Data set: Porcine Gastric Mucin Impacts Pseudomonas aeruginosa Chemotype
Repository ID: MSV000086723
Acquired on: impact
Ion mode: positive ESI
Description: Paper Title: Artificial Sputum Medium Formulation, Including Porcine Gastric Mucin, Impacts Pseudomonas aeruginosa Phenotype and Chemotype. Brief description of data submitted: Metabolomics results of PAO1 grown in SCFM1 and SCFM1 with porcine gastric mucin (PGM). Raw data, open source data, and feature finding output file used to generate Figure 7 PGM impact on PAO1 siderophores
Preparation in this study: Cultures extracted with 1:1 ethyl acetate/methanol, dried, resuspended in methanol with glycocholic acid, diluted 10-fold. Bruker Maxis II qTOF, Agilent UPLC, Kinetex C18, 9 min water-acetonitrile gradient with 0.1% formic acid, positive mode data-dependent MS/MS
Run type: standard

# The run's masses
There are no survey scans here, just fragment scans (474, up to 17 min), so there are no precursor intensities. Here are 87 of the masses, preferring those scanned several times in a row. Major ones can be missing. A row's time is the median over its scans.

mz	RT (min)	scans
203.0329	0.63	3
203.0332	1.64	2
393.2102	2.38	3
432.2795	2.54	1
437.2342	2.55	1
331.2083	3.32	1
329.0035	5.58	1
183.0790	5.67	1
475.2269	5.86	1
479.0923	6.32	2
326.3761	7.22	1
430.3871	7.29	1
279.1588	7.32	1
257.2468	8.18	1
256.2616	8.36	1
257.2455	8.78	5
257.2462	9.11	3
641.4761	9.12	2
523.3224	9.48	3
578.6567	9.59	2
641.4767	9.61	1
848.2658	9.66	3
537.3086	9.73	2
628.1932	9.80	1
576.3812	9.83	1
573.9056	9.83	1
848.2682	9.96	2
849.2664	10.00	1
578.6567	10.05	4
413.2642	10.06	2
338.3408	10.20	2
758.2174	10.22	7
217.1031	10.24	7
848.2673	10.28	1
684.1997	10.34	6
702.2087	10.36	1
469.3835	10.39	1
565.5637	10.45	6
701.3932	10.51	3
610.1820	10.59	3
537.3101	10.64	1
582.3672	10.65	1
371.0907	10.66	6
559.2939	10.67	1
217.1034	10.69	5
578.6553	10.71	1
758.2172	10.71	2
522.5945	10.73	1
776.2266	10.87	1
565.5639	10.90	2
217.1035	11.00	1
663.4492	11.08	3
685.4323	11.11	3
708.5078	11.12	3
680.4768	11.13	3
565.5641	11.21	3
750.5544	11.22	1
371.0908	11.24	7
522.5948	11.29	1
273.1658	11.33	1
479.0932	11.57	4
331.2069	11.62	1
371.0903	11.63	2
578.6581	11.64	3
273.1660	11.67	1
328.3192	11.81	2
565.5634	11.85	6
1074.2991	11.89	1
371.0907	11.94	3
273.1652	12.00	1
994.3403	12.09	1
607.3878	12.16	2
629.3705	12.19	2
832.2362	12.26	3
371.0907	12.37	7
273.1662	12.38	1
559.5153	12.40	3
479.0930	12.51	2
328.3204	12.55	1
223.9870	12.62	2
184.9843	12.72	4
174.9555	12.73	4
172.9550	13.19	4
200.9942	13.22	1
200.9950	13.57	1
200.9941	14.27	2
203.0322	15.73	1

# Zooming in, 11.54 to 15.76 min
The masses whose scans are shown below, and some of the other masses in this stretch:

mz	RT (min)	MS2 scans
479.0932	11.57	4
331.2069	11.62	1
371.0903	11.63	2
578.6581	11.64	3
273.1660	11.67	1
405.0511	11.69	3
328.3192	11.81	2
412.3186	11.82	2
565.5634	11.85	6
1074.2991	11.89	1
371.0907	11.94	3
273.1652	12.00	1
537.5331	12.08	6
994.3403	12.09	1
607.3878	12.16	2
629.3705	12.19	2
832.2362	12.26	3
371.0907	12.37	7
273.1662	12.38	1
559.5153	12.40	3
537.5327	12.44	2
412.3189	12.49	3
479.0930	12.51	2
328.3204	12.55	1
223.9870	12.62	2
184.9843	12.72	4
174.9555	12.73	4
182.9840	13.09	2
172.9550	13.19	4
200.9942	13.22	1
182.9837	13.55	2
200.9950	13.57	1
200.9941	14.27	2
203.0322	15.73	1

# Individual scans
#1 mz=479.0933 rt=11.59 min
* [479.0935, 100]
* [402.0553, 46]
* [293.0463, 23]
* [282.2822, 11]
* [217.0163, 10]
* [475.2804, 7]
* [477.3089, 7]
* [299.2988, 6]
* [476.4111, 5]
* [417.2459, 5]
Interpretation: Composition C30H23S3+; not identified further. This scan alone may not settle the call.

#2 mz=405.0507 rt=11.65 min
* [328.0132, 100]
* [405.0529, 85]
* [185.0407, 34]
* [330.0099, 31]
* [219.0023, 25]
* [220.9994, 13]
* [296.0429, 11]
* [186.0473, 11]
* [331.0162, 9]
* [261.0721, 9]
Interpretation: Ion C24H18ClS2+, likely [M]+ of C24H18ClS2; structure open.
Candidates for C24H18ClS2 [M]+, with the chance of each: 0.18 Clc1ccc(Sc2ccc([S+](c3ccccc3)c3ccccc3)cc2)cc1 (in silico); 0.08 (4-chlorophenyl)-phenyl-(4-phenylsulfanylphenyl)sulfanium, Clc1ccc([S+](c2ccccc2)c2ccc(Sc3ccccc3)cc2)cc1; 0.74 something else
Peak assignments: 185.0407 C12H9S+; 219.0023 C12H8ClS+; 261.0721 C18H13S+; 328.0132 C18H13ClS2+•; 405.0529 precursor

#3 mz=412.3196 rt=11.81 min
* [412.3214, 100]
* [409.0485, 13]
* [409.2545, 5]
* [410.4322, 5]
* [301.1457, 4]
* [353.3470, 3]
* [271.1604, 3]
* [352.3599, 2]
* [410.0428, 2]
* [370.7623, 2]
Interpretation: Tentative composition C27H42NO2+.

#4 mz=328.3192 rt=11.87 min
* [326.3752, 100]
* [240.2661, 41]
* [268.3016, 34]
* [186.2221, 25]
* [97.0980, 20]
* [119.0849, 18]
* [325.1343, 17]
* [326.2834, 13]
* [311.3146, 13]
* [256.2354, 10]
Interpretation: Tentative composition C20H42NO2+. This scan alone may not settle the call. Some main peaks are unassigned, so the spectrum may be mixed.

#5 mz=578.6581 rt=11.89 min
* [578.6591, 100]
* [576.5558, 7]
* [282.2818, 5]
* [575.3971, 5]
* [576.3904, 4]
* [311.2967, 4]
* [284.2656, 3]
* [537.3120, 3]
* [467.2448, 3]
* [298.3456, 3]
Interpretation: Tentative composition C40H84N+.

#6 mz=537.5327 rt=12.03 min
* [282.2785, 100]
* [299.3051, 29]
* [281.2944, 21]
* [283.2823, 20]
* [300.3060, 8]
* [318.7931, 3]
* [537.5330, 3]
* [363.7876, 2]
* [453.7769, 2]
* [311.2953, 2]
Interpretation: [M+H]+ of C34H68N2O2; a weak lead is N-[2-(hexadecanoylamino)ethyl]hexadecanamide, CCCCCCCCCCCCCCCC(=O)NCCNC(=O)CCCCCCCCCCCCCCC or something close to it. Class: Fatty Acyls.
Peak assignments: 281.2944 C18H37N2+; 282.2785 C18H36NO+; 299.3051 C18H39N2O+; 537.5330 precursor

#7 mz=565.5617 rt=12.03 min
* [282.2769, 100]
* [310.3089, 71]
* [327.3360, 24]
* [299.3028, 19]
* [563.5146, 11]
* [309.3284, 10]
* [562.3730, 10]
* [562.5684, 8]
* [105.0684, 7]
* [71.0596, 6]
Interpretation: [M+H]+ of C36H72N2O2; a weak lead is N-[2-(hexadecanoylamino)ethyl]octadecanamide, CCCCCCCCCCCCCCCCCC(=O)NCCNC(=O)CCCCCCCCCCCCCCC or something close to it. Class: Fatty Acyls.
Candidates for C36H72N2O2 [M+H]+, with the chance of each: 0.42 N-[2-(hexadecanoylamino)ethyl]octadecanamide, CCCCCCCCCCCCCCCCCC(=O)NCCNC(=O)CCCCCCCCCCCCCCC; 0.58 something else
Peak assignments: 71.0596 C3H7N2+; 105.0684 C8H9+; 282.2769 C18H36NO+; 299.3028 C18H39N2O+; 310.3089 C20H40NO+; 327.3360 C20H43N2O+

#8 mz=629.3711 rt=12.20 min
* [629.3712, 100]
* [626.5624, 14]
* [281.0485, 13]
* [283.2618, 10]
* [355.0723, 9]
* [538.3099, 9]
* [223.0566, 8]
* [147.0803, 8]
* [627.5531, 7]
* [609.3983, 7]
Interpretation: Losses from the precursor: C3H9NO2 to 538.3099. No formula scored well. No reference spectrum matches.

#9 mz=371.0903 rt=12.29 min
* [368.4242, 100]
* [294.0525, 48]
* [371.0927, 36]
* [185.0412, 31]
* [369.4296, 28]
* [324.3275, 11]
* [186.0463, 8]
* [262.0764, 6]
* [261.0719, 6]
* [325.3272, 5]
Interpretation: Tentative composition C24H19S2+. Some main peaks are unassigned, so the spectrum may be mixed.

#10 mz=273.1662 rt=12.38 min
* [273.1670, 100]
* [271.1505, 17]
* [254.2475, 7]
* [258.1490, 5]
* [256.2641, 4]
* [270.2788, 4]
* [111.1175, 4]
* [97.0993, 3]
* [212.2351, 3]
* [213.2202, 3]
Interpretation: No formula scored well. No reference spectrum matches.

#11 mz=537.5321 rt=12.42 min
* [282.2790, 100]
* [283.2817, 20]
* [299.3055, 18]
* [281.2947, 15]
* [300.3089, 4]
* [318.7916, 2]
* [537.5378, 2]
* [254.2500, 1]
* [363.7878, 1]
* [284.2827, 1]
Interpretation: [M+H]+ of C34H68N2O2; a weak lead is N-[2-(hexadecanoylamino)ethyl]hexadecanamide, CCCCCCCCCCCCCCCC(=O)NCCNC(=O)CCCCCCCCCCCCCCC or something close to it. Class: Fatty Acyls.
Peak assignments: 281.2947 C18H37N2+; 282.2790 C18H36NO+; 299.3055 C18H39N2O+; 537.5378 precursor

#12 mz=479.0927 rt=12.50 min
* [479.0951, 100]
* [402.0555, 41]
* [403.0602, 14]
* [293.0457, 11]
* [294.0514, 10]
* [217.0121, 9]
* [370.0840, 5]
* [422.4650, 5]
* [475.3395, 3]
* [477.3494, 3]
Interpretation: Ion C30H23S3+, likely [M]+ of C30H23S3; structure open. This scan alone may not settle the call.
Candidates for C30H23S3 [M]+, with the chance of each: 0.37 phenyl-bis(4-phenylsulfanylphenyl)sulfanium, c1ccc(Sc2ccc([S+](c3ccccc3)c3ccc(Sc4ccccc4)cc3)cc2)cc1; 0.07 c1ccc(Sc2ccc(Sc3ccc([S+](c4ccccc4)c4ccccc4)cc3)cc2)cc1; 0.56 something else
Peak assignments: 217.0121 C12H9S2+; 294.0514 C18H14S2+•; 370.0840 C24H18S2+•; 402.0555 C24H18S3+•; 479.0951 precursor

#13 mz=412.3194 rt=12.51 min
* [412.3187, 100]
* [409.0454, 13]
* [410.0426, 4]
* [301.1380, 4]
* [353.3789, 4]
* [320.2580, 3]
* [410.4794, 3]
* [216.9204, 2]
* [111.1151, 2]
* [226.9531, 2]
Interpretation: Tentative composition C27H42NO2+.

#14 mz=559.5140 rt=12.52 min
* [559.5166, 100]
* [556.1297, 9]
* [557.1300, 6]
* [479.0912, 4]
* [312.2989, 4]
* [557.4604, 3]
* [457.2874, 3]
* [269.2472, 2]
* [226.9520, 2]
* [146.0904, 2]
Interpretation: Tentative composition C34H68N2NaO2+. Another ion of the same compound would help confirm this.

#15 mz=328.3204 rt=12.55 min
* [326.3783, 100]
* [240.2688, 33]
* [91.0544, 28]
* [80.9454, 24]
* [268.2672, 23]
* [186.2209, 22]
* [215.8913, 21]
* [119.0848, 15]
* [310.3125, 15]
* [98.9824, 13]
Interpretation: Composition C20H42NO2+; not identified further. Some main peaks are unassigned, so the spectrum may be mixed.

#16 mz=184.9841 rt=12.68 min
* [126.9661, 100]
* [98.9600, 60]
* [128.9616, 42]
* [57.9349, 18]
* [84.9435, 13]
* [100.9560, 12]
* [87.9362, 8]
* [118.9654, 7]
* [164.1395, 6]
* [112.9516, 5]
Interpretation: Reads as inorganic or metal-containing ion.

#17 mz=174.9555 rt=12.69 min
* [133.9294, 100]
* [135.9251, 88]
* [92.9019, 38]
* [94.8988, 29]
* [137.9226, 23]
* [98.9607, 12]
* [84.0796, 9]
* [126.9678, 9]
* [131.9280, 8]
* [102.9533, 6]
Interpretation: Reads as inorganic or metal-containing ion.

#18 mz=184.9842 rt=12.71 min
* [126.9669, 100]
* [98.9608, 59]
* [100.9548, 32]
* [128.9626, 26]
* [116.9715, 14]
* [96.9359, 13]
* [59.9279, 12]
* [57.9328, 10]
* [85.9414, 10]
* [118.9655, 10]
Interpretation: Reads as inorganic or metal-containing ion.

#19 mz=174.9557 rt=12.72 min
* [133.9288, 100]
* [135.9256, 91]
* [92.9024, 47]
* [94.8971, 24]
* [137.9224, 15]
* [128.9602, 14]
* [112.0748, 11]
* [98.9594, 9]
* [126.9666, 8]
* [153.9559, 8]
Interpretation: Reads as inorganic or metal-containing ion.

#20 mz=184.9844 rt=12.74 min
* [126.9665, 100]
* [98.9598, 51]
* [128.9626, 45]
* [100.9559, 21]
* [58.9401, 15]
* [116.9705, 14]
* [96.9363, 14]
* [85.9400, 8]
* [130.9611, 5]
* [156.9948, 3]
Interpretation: Reads as inorganic or metal-containing ion.

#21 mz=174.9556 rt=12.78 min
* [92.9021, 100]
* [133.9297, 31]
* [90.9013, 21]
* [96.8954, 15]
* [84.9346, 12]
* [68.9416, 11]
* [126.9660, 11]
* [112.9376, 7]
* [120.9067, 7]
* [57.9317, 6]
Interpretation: Reads as inorganic or metal-containing ion.

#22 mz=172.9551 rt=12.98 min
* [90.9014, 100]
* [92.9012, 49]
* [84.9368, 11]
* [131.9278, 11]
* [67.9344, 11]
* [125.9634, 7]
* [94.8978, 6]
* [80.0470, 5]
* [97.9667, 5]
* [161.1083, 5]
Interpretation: Reads as inorganic or metal-containing ion.

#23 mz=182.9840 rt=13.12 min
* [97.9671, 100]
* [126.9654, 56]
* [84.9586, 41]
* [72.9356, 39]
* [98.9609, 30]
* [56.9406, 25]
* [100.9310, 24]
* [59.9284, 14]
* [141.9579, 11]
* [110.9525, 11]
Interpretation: Reads as inorganic or metal-containing ion.

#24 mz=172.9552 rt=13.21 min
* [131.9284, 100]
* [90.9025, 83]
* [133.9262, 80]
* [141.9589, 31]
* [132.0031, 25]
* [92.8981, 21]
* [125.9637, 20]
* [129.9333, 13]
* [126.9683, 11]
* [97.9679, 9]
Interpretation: Reads as inorganic or metal-containing ion.

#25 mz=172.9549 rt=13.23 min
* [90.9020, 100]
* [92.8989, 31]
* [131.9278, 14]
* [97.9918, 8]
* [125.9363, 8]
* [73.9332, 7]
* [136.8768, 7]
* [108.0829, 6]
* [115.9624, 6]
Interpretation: Reads as inorganic or metal-containing ion.

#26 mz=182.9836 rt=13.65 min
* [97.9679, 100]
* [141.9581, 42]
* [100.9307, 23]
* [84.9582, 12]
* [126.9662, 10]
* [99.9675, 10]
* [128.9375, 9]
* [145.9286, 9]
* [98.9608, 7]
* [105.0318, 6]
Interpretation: Reads as inorganic or metal-containing ion.

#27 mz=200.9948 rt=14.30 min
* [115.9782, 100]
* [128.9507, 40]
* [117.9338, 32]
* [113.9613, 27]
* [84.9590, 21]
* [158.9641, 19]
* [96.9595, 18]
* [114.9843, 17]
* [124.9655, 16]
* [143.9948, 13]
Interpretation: Reads as inorganic or metal-containing ion.

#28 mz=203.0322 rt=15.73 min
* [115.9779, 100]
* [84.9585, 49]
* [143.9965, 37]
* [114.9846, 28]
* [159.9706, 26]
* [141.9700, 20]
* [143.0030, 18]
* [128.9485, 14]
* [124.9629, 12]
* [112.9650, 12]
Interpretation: Reads as inorganic or metal-containing ion.

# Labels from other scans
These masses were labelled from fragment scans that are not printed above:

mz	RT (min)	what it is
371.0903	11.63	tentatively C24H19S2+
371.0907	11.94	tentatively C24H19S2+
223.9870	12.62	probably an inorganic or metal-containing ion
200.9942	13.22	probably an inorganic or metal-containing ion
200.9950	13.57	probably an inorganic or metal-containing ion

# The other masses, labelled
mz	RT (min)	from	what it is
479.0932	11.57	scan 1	probably C30H23S3+
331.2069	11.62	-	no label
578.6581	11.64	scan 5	tentatively C40H84N+
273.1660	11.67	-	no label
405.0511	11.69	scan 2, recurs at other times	probably C24H18ClS2 [M]+ (perhaps background, or a peak's tail)
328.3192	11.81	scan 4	tentatively C20H42NO2+ (the spectrum may be mixed)
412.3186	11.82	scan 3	tentatively C27H42NO2+
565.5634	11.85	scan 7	tentatively N-[2-(hexadecanoylamino)ethyl]octadecanamide or an isomer, C36H72N2O2 [M+H]+, usually a lab contaminant
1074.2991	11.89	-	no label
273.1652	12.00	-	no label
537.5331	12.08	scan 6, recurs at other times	tentatively N-[2-(hexadecanoylamino)ethyl]hexadecanamide or an isomer, C34H68N2O2 [M+H]+, usually a lab contaminant (perhaps background, or a peak's tail)
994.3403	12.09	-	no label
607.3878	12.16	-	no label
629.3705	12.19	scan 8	no label
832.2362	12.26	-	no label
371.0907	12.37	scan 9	tentatively C24H19S2+ (the spectrum may be mixed)
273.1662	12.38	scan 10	no label
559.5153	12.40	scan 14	tentatively C34H68N2NaO2+
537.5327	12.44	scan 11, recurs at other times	tentatively N-[2-(hexadecanoylamino)ethyl]hexadecanamide or an isomer, C34H68N2O2 [M+H]+, usually a lab contaminant (perhaps background, or a peak's tail)
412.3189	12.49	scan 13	tentatively C27H42NO2+
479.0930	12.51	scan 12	probably C30H23S3 [M]+
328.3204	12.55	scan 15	probably C20H42NO2+ (the spectrum may be mixed)
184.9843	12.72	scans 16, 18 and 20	probably an inorganic or metal-containing ion
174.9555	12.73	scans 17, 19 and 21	probably an inorganic or metal-containing ion
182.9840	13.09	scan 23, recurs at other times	probably an inorganic or metal-containing ion (perhaps background, or a peak's tail)
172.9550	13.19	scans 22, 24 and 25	probably an inorganic or metal-containing ion
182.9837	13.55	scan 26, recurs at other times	probably an inorganic or metal-containing ion (perhaps background, or a peak's tail)
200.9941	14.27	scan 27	probably an inorganic or metal-containing ion
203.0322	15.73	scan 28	probably an inorganic or metal-containing ion